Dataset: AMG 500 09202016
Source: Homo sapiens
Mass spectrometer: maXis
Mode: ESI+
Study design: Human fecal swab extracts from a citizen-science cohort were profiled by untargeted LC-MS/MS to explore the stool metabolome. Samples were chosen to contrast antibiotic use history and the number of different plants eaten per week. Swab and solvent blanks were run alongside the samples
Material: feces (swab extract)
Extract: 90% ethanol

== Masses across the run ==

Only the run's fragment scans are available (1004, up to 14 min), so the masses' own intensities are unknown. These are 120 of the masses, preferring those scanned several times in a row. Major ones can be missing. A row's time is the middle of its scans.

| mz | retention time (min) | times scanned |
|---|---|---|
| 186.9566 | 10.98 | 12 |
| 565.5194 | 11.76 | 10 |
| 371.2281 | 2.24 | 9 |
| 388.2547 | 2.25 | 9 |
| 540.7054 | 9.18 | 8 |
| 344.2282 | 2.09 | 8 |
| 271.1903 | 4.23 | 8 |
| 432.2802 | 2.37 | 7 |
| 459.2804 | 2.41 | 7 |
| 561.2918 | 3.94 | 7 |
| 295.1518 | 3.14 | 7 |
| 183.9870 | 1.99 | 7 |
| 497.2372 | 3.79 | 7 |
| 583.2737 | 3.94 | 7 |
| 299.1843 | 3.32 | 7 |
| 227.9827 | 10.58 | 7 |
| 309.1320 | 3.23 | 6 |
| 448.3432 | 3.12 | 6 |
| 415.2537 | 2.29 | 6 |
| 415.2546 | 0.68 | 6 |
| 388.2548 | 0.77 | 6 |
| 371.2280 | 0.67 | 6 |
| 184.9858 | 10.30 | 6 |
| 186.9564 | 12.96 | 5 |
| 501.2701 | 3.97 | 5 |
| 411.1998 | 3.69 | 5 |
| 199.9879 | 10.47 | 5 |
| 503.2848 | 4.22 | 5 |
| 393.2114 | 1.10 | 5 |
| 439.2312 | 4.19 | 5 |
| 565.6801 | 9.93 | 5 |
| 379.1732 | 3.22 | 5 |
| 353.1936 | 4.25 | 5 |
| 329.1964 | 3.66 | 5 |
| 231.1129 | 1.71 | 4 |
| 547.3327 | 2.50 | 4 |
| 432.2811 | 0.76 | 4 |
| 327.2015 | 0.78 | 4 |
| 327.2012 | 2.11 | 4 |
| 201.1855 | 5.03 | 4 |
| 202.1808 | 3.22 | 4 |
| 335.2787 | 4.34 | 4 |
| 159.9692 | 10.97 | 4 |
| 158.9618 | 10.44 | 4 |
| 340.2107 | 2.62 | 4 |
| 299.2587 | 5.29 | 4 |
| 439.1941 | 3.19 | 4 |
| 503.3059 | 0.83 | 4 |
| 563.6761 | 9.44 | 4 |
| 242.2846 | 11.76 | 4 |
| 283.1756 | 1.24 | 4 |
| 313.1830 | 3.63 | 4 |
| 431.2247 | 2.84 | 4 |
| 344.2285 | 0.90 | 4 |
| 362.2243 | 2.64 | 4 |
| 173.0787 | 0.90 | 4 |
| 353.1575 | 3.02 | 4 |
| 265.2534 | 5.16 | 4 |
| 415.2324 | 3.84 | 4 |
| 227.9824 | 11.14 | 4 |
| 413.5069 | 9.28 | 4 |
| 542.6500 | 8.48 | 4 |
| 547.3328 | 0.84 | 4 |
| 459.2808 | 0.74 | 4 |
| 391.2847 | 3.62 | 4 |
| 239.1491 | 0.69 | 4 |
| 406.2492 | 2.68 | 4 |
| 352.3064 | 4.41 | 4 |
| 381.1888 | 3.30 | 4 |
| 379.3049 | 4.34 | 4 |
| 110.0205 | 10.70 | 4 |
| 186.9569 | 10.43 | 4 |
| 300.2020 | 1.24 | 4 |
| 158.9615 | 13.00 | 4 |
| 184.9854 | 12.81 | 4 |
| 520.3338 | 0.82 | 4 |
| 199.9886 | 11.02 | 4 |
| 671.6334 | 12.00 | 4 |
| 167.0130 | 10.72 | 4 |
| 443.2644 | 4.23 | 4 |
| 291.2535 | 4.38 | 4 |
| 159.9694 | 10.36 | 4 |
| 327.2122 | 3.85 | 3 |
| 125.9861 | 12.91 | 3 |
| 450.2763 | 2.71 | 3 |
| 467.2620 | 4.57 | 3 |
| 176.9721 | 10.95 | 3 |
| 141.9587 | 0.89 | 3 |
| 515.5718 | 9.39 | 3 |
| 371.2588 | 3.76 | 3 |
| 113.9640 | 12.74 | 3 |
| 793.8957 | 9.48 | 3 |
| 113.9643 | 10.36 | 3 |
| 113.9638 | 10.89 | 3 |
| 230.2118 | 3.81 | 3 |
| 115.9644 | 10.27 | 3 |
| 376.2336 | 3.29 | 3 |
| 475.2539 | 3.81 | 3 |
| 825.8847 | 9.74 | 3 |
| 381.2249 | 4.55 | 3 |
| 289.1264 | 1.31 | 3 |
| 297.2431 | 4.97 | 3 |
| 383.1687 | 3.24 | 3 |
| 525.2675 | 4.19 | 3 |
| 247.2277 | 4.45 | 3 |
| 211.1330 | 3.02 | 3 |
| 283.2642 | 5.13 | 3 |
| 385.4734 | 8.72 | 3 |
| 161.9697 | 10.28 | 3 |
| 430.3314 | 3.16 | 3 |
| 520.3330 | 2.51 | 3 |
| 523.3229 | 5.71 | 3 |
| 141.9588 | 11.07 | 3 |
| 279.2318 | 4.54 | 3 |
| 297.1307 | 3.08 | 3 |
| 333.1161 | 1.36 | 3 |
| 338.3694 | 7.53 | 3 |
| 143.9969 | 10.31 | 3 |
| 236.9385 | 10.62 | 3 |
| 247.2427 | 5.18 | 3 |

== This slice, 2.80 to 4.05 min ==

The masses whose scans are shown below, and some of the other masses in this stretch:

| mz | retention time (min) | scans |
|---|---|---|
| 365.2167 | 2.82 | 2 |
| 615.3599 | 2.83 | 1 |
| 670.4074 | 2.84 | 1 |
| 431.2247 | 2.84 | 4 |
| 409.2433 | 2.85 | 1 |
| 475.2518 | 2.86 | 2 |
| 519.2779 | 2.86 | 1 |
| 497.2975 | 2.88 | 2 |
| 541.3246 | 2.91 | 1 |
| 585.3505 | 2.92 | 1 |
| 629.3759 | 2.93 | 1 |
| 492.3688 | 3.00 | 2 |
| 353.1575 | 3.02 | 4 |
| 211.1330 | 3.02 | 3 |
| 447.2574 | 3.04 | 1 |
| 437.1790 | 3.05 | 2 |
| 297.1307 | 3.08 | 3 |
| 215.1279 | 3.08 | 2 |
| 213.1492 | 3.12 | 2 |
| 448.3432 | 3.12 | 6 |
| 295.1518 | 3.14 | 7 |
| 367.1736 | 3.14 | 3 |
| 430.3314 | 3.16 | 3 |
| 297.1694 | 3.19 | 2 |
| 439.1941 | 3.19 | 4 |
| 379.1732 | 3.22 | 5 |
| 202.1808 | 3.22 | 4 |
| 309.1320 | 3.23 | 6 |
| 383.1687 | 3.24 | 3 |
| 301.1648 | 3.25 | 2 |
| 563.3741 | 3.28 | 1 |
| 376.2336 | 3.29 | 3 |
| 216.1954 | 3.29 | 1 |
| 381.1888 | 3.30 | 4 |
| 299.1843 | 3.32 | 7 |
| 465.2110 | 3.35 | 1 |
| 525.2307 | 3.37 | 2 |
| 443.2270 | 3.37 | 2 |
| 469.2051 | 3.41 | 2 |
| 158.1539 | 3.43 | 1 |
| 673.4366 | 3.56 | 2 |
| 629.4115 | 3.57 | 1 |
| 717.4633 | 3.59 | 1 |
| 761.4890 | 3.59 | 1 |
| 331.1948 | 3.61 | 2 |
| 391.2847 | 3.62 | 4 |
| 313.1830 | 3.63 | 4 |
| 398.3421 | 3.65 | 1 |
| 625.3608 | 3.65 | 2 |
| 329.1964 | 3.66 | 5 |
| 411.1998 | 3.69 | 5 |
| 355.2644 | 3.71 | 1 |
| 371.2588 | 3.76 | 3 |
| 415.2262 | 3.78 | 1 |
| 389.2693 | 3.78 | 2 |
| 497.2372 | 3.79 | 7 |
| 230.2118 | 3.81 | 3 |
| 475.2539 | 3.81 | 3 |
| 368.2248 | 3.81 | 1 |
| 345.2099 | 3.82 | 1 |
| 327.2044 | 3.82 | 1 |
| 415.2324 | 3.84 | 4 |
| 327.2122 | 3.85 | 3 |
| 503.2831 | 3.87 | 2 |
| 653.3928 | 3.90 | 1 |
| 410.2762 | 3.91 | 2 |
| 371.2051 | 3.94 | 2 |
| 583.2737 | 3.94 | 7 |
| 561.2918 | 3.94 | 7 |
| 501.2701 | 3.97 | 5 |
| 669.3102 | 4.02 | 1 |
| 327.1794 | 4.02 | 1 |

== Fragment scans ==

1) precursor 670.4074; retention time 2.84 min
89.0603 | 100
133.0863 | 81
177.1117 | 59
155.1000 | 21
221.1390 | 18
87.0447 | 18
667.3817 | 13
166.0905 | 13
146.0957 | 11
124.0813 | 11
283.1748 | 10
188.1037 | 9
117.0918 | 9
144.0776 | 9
Small ions: 146.0957 C10H12N+, 133.0863 C6H13O3+, 117.0918 C6H13O2+, 89.0603 C4H9O2+, 87.0447 C4H7O2+.

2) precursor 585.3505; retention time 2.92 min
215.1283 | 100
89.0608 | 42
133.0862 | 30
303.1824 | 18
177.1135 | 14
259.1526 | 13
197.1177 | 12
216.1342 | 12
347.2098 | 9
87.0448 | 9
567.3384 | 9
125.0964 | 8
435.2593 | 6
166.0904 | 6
C27H53O13+; most likely C27H52O13 as [M+H]+. No structure assigned. Estimated probability 0.90.
Assigned peaks:
- 87.0448: C4H7O2+
- 125.0964: C8H13O+
- 133.0862: C6H13O3+
- 197.1177: C11H17O3+
- 215.1283: C11H19O4+
- 259.1526: C13H23O5+
- 435.2593: C21H39O9+
- 567.3384: C27H51O12+
Structure candidates for C27H52O13 [M+H]+, most likely first:
- O=C(O)CCCCCCCC(=O)OCCOCCOCCOCCOCCOCCOCCOCCOCCO (in silico), p=9%
- O=C(CCCCCCCC(=O)OCCOCCOCCOCCOCCO)OCCOCCOCCOCCO (in silico), p=8%
- other, p=83%

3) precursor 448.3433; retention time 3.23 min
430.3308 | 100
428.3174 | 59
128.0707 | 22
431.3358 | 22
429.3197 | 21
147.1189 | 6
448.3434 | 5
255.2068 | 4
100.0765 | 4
Ion formula C27H46NO4+; adduct and structure open. Estimated probability 1.00. Class: Steroids and steroid derivatives.
Assigned peaks:
- 100.0765: C5H10NO+
- 128.0707: C6H10NO2+
- 430.3308: C27H44NO3+
- 448.3434: C27H46NO4+ precursor

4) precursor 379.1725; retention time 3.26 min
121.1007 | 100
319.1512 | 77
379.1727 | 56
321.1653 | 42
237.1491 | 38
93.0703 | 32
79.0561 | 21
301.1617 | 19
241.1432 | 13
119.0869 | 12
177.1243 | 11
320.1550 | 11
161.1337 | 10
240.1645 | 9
C18H28NaO7+; most likely C18H28O7 as [M+Na]+. No structure assigned. Estimated probability 0.96. Class: Carboxylic acids and derivatives.
Assigned peaks:
- 93.0703: C7H9+
- 121.1007: C9H13+
- 177.1243: C10H18NaO+
- 237.1491: C14H21O3+
- 241.1432: C13H21O4+
- 319.1512: C16H24NaO5+
- 321.1653: C16H26NaO5+
- 379.1727: C18H28NaO7+ precursor

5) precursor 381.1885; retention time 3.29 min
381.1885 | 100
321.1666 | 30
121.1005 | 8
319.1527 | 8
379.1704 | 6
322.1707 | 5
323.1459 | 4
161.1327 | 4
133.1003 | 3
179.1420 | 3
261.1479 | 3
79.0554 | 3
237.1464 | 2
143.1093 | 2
C18H30NaO7+; most likely C18H30O7 as [M+Na]+. No structure assigned. Estimated probability 0.97.
Assigned peaks:
- 121.1005: C9H13+
- 133.1003: C10H13+
- 161.1327: C12H17+
- 179.1420: C12H19O+
- 237.1464: C12H22NaO3+
- 261.1479: C16H21O3+
- 321.1666: C16H26NaO5+
- 323.1459: C15H24NaO6+
- 381.1885: C18H30NaO7+ precursor
Structure candidates for C18H30O7 [M+Na]+, most likely first:
- 2-[6-(2,4-diacetyloxybutyl)-3-methyloxan-2-yl]ethyl acetate, CC(=O)OCCC(CC1CCC(C)C(CCOC(C)=O)O1)OC(C)=O, p=16%
- other, p=84%

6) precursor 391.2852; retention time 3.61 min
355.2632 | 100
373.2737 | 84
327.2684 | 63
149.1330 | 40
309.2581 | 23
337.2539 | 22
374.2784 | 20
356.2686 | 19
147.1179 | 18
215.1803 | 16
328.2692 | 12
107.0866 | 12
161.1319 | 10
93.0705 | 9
C24H39O4+; most likely C24H38O4 as [M+H]+. No structure assigned. Estimated probability 0.96. Class: Steroids and steroid derivatives.
Assigned peaks:
- 93.0705: C7H9+
- 149.1330: C11H17+
- 161.1319: C12H17+
- 215.1803: C16H23+
- 309.2581: C23H33+
- 327.2684: C23H35O+
- 337.2539: C24H33O+
- 355.2632: C24H35O2+
- 373.2737: C24H37O3+
Structure candidates for C24H38O4 [M+H]+, most likely first:
- 12-Ketolithocholic acid, CC(CCC(=O)O)C1CCC2C3CCC4CC(O)CCC4(C)C3CC(=O)C12C, p=21%
- 3beta-Hydroxy-11-oxo-5beta-cholan-24-oic Acid, CC(CCC(=O)O)C1CCC2C3CCC4CC(O)CCC4(C)C3C(=O)CC12C, p=6%
- 3a,7k-chenodeoxy-cholic-acid, CC(CCC(=O)O)C1CCC2C3C(=O)CC4CC(O)CCC4(C)C3CCC12C, p=6%
- 7beta-Hydroxy-12-oxo-5beta-cholan-24-oic Acid, CC(CCC(=O)O)C1CCC2C3C(O)CC4CCCCC4(C)C3CC(=O)C12C, p=3%
- other, p=64%

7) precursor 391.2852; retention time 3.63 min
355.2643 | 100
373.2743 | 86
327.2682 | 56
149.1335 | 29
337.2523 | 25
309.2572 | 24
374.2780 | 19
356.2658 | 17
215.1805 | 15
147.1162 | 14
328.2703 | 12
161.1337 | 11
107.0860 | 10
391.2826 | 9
C24H39O4+; most likely C24H38O4 as [M+H]+. No structure assigned. Estimated probability 0.96. Class: Steroids and steroid derivatives.
Assigned peaks:
- 107.0860: C8H11+
- 147.1162: C11H15+
- 215.1805: C16H23+
- 309.2572: C23H33+
- 327.2682: C23H35O+
- 337.2523: C24H33O+
- 355.2643: C24H35O2+
- 373.2743: C24H37O3+
- 391.2826: C24H39O4+ precursor
Structure candidates for C24H38O4 [M+H]+, most likely first:
- 12-Ketolithocholic acid, CC(CCC(=O)O)C1CCC2C3CCC4CC(O)CCC4(C)C3CC(=O)C12C, p=21%
- 3beta-Hydroxy-11-oxo-5beta-cholan-24-oic Acid, CC(CCC(=O)O)C1CCC2C3CCC4CC(O)CCC4(C)C3C(=O)CC12C, p=6%
- 3a,7k-chenodeoxy-cholic-acid, CC(CCC(=O)O)C1CCC2C3C(=O)CC4CC(O)CCC4(C)C3CCC12C, p=6%
- 7beta-Hydroxy-12-oxo-5beta-cholan-24-oic Acid, CC(CCC(=O)O)C1CCC2C3C(O)CC4CCCCC4(C)C3CC(=O)C12C, p=3%
- other, p=64%

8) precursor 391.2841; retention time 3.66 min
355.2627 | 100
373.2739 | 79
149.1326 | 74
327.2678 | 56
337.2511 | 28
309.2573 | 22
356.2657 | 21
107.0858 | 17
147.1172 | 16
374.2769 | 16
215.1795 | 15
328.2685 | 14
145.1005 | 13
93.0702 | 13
C24H39O4+; most likely C24H38O4 as [M+H]+. No structure assigned. Estimated probability 0.96.
Assigned peaks:
- 93.0702: C7H9+
- 107.0858: C8H11+
- 145.1005: C11H13+
- 147.1172: C11H15+
- 149.1326: C11H17+
- 215.1795: C16H23+
- 309.2573: C23H33+
- 327.2678: C23H35O+
- 337.2511: C24H33O+
- 355.2627: C24H35O2+
- 373.2739: C24H37O3+
Structure candidates for C24H38O4 [M+H]+, most likely first:
- 12-Ketolithocholic acid, CC(CCC(=O)O)C1CCC2C3CCC4CC(O)CCC4(C)C3CC(=O)C12C, p=21%
- 3beta-Hydroxy-11-oxo-5beta-cholan-24-oic Acid, CC(CCC(=O)O)C1CCC2C3CCC4CC(O)CCC4(C)C3C(=O)CC12C, p=6%
- 3a,7k-chenodeoxy-cholic-acid, CC(CCC(=O)O)C1CCC2C3C(=O)CC4CC(O)CCC4(C)C3CCC12C, p=6%
- 7beta-Hydroxy-12-oxo-5beta-cholan-24-oic Acid, CC(CCC(=O)O)C1CCC2C3C(O)CC4CCCCC4(C)C3CC(=O)C12C, p=3%
- other, p=64%

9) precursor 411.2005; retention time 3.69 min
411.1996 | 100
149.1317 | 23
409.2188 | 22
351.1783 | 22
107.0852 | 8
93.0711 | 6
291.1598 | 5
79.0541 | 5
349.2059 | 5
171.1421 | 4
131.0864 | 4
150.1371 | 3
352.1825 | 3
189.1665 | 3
C19H32NaO8+; most likely C19H32O8 as [M+Na]+. No structure assigned. Estimated probability 0.95. Class: Carboxylic acids and derivatives.
Assigned peaks:
- 79.0541: C6H7+
- 107.0852: C8H11+
- 131.0864: C10H11+
- 149.1317: C11H17+
- 291.1598: C17H23O4+
- 351.1783: C17H28NaO6+
- 411.1996: C19H32NaO8+ precursor

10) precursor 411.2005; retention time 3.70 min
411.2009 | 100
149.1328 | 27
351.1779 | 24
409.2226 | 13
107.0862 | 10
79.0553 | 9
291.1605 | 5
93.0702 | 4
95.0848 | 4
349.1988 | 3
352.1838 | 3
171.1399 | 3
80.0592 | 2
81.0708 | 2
C19H32NaO8+; most likely C19H32O8 as [M+Na]+. No structure assigned. Estimated probability 0.95. Class: Carboxylic acids and derivatives.
Assigned peaks:
- 81.0708: C6H9+
- 93.0702: C7H9+
- 95.0848: C7H11+
- 107.0862: C8H11+
- 149.1328: C11H17+
- 291.1605: C17H23O4+
- 349.1988: C18H30NaO5+
- 351.1779: C17H28NaO6+
- 411.2009: C19H32NaO8+ precursor

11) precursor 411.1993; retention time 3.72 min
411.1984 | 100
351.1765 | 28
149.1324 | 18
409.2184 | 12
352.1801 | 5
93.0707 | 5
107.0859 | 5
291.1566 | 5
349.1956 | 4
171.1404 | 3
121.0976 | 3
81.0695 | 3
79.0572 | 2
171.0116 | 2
C19H32NaO8+; most likely C19H32O8 as [M+Na]+. No structure assigned. Estimated probability 0.95.
Assigned peaks:
- 81.0695: C6H9+
- 93.0707: C7H9+
- 107.0859: C8H11+
- 149.1324: C11H17+
- 291.1566: C15H24NaO4+
- 351.1765: C17H28NaO6+
- 411.1984: C19H32NaO8+ precursor

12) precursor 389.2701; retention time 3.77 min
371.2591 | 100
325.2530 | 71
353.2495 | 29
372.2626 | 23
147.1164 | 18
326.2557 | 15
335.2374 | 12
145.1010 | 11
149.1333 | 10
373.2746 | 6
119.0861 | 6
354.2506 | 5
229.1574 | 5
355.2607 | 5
Ion formula C24H37O4+; adduct and structure open. Estimated probability 1.00. Class: Steroids and steroid derivatives.
Assigned peaks:
- 119.0861: C9H11+
- 145.1010: C11H13+
- 147.1164: C11H15+
- 149.1333: C11H17+
- 229.1574: C16H21O+
- 325.2530: C23H33O+
- 335.2374: C24H31O+
- 371.2591: C24H35O3+

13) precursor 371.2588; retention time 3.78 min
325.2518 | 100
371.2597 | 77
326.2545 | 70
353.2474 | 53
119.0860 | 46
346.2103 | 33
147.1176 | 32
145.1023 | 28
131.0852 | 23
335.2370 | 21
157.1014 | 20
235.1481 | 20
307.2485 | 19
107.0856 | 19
Ion formula C24H35O3+; adduct and structure open. Estimated probability 0.98.
Assigned peaks:
- 107.0856: C8H11+
- 119.0860: C9H11+
- 131.0852: C10H11+
- 147.1176: C11H15+
- 157.1014: C12H13+
- 325.2518: C23H33O+
- 335.2370: C24H31O+
- 353.2474: C24H33O2+
- 371.2597: C24H35O3+ precursor

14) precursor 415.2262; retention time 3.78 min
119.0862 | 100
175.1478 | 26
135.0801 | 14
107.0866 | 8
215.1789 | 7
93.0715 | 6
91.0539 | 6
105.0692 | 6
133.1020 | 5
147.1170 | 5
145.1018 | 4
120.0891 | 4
Small ions: 133.1020 C10H13+, 119.0862 C9H11+, 105.0692 C8H9+, 91.0539 C7H7+.

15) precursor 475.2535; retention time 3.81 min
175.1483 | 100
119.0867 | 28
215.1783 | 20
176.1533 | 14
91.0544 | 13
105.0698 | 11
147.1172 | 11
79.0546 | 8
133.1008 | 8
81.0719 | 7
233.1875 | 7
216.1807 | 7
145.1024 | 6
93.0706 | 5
Small ions: 147.1172 C11H15+, 133.1008 C10H13+, 105.0698 C8H9+, 93.0706 C7H9+, 91.0544 C7H7+, 79.0546 C6H7+. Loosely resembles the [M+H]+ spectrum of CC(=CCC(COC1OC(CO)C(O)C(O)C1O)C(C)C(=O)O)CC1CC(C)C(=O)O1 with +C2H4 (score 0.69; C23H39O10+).

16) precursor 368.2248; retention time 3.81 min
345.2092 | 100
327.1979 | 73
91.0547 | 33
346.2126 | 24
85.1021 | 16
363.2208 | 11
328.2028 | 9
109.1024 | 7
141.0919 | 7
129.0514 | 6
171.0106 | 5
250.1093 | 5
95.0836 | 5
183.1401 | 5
Small ions: 91.0547 C7H7+, 85.1021 C6H13+.

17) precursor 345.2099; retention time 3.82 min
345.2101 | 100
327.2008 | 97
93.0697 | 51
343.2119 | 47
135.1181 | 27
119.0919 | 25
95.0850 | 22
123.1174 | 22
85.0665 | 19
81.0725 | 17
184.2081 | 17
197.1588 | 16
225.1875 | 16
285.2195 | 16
Small ions: 123.1174 C9H15+, 95.0850 C7H11+, 93.0697 C7H9+.

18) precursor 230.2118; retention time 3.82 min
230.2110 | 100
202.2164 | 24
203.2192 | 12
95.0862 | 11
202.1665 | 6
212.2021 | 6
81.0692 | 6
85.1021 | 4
C13H28NO2+; most likely C13H27NO2 as [M+H]+. No structure assigned. Estimated probability 0.79.
Assigned peaks:
- 81.0692: C6H9+
- 85.1021: C6H13+
- 95.0862: C7H11+
- 202.2164: C12H28NO+
- 230.2110: C13H28NO2+ precursor
Structure candidates for C13H27NO2 [M+H]+, most likely first:
- CCCCCCCNCCCCCC(=O)O, p=13%
- other, p=87%

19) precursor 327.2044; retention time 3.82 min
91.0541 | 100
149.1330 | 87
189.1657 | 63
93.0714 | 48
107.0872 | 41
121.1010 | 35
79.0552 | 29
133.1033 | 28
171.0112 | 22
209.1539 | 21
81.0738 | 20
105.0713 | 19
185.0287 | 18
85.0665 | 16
Small ions: 149.1330 C11H17+, 121.1010 C9H13+, 91.0541 C7H7+, 79.0552 C6H7+.

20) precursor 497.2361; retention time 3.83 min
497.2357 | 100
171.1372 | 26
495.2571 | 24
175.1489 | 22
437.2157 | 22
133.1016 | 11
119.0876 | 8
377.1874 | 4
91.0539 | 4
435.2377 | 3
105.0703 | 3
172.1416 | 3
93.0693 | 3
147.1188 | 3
Tentative composition C23H38NaO10+. Estimated probability 0.68.
Assigned peaks:
- 91.0539: C7H7+
- 93.0693: C7H9+
- 105.0703: C8H9+
- 133.1016: C10H13+
- 171.1372: C10H19O2+
- 175.1489: C13H19+
- 497.2357: C23H38NaO10+ precursor

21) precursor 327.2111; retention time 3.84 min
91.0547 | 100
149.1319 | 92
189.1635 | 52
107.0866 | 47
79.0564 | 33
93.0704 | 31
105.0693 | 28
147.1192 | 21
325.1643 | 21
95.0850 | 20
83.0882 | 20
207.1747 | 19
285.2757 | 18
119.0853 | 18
Small ions: 149.1319 C11H17+, 119.0853 C9H11+, 105.0693 C8H9+, 95.0850 C7H11+, 93.0704 C7H9+, 91.0547 C7H7+.

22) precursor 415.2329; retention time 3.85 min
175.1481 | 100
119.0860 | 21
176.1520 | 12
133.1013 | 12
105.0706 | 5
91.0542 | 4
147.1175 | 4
C21H35O8+; most likely C21H34O8 as [M+H]+. No structure assigned. Estimated probability 0.90.
Assigned peaks:
- 91.0542: C7H7+
- 105.0706: C8H9+
- 119.0860: C9H11+
- 133.1013: C10H13+
- 147.1175: C11H15+
- 175.1481: C13H19+
Structure candidates for C21H34O8 [M+H]+, most likely first:
- CC(=O)OC(C)C=CC1=C(C)CC(OC2OC(CO)C(O)C(O)C2O)CC1(C)C (in silico), p=11%
- other, p=89%

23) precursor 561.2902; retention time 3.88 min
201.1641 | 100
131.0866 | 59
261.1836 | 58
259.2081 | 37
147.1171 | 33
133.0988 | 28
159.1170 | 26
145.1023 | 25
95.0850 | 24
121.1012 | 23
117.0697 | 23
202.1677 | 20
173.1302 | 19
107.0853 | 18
Small ions: 159.1170 C12H15+, 147.1171 C11H15+, 121.1012 C9H13+, 117.0697 C9H9+, 107.0853 C8H11+, 95.0850 C7H11+.

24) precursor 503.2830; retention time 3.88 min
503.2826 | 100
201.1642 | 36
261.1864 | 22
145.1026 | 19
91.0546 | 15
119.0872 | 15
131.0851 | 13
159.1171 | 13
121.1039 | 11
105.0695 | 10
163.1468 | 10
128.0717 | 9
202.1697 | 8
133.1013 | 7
Tentative composition C25H43O10+. This ion alone may not settle the call.

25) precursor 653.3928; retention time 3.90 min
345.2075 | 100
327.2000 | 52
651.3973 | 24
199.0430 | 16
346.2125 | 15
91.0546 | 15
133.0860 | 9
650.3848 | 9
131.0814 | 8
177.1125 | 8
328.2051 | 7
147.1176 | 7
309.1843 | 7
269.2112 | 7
Possibly a dimer of the ion at 327.2000. Small ions: 147.1176 C11H15+, 133.0860 C6H13O3+, 91.0546 C7H7+.

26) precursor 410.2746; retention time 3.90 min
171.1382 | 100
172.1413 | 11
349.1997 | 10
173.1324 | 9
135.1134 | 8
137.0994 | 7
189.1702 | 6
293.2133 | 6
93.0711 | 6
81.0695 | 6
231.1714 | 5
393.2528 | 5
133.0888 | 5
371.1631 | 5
Small ions: 173.1324 C13H17+, 171.1382 C10H19O2+, 81.0695 C6H9+.

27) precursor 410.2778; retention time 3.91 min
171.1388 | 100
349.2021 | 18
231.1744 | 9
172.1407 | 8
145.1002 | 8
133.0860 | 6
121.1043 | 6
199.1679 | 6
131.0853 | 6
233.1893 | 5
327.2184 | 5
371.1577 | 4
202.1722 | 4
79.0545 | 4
Small ions: 171.1388 C10H19O2+, 133.0860 C6H13O3+, 131.0853 C10H11+.

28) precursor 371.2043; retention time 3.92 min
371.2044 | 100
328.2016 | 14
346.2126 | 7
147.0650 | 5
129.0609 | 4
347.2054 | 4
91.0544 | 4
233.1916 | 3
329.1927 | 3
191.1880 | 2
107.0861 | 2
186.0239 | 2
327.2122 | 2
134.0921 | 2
Mass differences fit C2H2O to 329.1927. Small ions: 107.0861 C8H11+, 91.0544 C7H7+.

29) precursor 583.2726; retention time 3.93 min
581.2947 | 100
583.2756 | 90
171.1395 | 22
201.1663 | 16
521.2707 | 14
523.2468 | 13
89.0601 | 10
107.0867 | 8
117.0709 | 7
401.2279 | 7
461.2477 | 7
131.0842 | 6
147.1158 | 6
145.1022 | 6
Tentative composition C27H44NaO12+. A better scan would help confirm this.

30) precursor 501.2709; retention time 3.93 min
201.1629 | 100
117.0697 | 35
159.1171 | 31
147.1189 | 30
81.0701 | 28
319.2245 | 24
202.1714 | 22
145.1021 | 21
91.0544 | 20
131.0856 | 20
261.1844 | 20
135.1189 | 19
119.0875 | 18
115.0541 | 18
C25H41O10+; most likely C25H40O10 as [M+H]+. No structure assigned. Estimated probability 0.76.
Assigned peaks:
- 81.0701: C6H9+
- 91.0544: C7H7+
- 115.0541: C9H7+
- 117.0697: C9H9+
- 131.0856: C10H11+
- 159.1171: C12H15+
- 201.1629: C15H21+
- 202.1714: C15H22+•
- 261.1844: C17H25O2+
- 319.2245: C20H31O3+

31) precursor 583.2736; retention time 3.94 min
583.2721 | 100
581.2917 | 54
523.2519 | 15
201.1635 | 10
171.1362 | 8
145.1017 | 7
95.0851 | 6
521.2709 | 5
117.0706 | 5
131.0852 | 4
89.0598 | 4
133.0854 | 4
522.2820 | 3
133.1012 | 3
Tentative composition C27H44NaO12+. A better scan would help confirm this.

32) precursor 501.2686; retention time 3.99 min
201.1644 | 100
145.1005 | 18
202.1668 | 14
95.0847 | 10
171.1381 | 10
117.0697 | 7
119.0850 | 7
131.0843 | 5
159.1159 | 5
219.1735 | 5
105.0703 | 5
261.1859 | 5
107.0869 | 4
Tentative composition C25H41O10+. Estimated probability 0.88.
Assigned peaks:
- 95.0847: C7H11+
- 105.0703: C8H9+
- 117.0697: C9H9+
- 119.0850: C9H11+
- 131.0843: C10H11+
- 145.1005: C11H13+
- 159.1159: C12H15+
- 171.1381: C10H19O2+
- 201.1644: C15H21+
- 219.1735: C15H23O+
- 261.1859: C17H25O2+

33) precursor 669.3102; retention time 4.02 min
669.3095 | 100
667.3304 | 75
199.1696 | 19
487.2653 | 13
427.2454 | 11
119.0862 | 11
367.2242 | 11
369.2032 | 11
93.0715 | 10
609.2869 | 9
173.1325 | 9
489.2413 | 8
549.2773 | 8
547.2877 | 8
Tentative composition C31H50NaO14+. A better scan would help confirm this.

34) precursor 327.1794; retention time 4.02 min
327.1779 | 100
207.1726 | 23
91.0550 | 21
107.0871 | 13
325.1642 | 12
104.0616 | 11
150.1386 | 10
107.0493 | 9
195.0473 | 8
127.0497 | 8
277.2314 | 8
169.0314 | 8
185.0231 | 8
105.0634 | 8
Small ions: 127.0497 C5H7N2O2+, 107.0493 C7H7O+, 91.0550 C7H7+.

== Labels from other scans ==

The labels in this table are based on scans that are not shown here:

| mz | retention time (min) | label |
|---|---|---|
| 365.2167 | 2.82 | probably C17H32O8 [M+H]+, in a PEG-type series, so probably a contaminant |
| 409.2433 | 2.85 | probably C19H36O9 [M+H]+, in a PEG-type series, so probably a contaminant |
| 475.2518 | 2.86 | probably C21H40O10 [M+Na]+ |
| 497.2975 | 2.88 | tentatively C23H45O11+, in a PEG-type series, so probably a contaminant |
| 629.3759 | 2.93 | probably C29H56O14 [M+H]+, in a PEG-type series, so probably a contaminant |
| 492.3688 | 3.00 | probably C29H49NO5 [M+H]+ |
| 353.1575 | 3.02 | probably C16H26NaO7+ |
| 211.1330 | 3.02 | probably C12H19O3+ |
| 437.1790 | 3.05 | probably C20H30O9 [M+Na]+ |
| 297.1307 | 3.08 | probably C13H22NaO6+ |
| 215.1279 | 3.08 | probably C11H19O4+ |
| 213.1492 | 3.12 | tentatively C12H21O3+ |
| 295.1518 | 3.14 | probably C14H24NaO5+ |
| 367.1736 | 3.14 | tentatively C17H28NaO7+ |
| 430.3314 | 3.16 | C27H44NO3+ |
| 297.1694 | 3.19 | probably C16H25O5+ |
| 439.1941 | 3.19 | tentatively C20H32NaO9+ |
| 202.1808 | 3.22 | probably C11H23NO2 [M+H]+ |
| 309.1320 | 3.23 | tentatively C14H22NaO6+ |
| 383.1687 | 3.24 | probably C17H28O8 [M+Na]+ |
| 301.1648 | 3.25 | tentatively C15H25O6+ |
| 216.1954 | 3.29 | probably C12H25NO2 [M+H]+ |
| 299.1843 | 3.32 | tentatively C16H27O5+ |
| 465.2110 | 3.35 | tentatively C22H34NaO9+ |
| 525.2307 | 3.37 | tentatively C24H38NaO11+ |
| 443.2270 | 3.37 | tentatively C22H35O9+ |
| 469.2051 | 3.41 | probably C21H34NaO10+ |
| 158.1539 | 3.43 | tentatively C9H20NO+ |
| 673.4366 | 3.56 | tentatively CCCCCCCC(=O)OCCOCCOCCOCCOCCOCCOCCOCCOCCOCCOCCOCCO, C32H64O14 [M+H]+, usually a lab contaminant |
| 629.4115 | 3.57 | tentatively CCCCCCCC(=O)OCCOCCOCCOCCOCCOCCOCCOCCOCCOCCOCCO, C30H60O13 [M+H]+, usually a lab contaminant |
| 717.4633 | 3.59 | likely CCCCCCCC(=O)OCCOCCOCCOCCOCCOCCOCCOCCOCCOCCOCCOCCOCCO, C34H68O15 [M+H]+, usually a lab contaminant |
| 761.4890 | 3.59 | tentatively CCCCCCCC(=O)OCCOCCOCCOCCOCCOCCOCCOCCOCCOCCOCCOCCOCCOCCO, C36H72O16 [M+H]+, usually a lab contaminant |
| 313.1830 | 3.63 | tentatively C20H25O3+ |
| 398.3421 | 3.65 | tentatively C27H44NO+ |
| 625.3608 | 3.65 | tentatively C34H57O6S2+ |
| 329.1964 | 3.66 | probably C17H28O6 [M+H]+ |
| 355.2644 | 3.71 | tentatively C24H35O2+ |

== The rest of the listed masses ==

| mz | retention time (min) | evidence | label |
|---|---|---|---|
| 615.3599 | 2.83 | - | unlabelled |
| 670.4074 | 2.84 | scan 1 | unlabelled |
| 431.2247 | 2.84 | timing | probably [M+Na]+ of the molecule that gives 409.2433 (C19H36O9), in a PEG-type series, so probably a contaminant |
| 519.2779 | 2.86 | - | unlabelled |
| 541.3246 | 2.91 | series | likely a PEG-type polymer or detergent, in a series with steps of C2H4O |
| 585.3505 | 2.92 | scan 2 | probably C27H52O13 [M+H]+, in a PEG-type series, so probably a contaminant |
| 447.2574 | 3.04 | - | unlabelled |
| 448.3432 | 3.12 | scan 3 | C27H46NO4+ |
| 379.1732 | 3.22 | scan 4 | probably C18H28O7 [M+Na]+ |
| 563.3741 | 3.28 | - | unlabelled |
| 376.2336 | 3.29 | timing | probably [M+NH4]+ of the molecule that gives 381.1888 (C18H30O7) |
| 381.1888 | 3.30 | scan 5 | probably C18H30O7 [M+Na]+ |
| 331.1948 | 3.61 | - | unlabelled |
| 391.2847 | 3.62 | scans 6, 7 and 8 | probably C24H38O4 [M+H]+ |
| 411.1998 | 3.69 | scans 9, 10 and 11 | probably C19H32O8 [M+Na]+ |
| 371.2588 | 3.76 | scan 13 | C24H35O3+ |
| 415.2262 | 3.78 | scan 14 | unlabelled |
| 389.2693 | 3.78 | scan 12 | C24H37O4+ |
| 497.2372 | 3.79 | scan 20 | tentatively C23H38NaO10+ |
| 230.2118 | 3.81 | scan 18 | probably C13H27NO2 [M+H]+ |
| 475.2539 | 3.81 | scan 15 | unlabelled |
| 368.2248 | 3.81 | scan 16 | unlabelled |
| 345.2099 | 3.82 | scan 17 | unlabelled |
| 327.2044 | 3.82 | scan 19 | unlabelled |
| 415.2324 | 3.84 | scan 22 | probably C21H34O8 [M+H]+ |
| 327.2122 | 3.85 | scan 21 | unlabelled |
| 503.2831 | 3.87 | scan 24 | tentatively C25H43O10+ |
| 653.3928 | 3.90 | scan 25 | unlabelled |
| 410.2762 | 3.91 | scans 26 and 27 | unlabelled |
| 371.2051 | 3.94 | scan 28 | unlabelled |
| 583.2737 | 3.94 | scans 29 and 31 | tentatively C27H44NaO12+ |
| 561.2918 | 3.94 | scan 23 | unlabelled |
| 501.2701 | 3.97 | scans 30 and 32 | probably C25H40O10 [M+H]+ |
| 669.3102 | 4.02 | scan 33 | tentatively C31H50NaO14+ |
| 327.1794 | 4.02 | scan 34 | unlabelled |

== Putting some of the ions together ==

- At 2.85 min, 2 masses probably come from one molecule, C19H36O9, in a PEG-type series, so probably a contaminant: 409.2433 [M+H]+ and 431.2247 [M+Na]+.
- At 3.30 min, 2 masses probably come from one molecule, C18H30O7: 381.1888 [M+Na]+ and 376.2336 [M+NH4]+.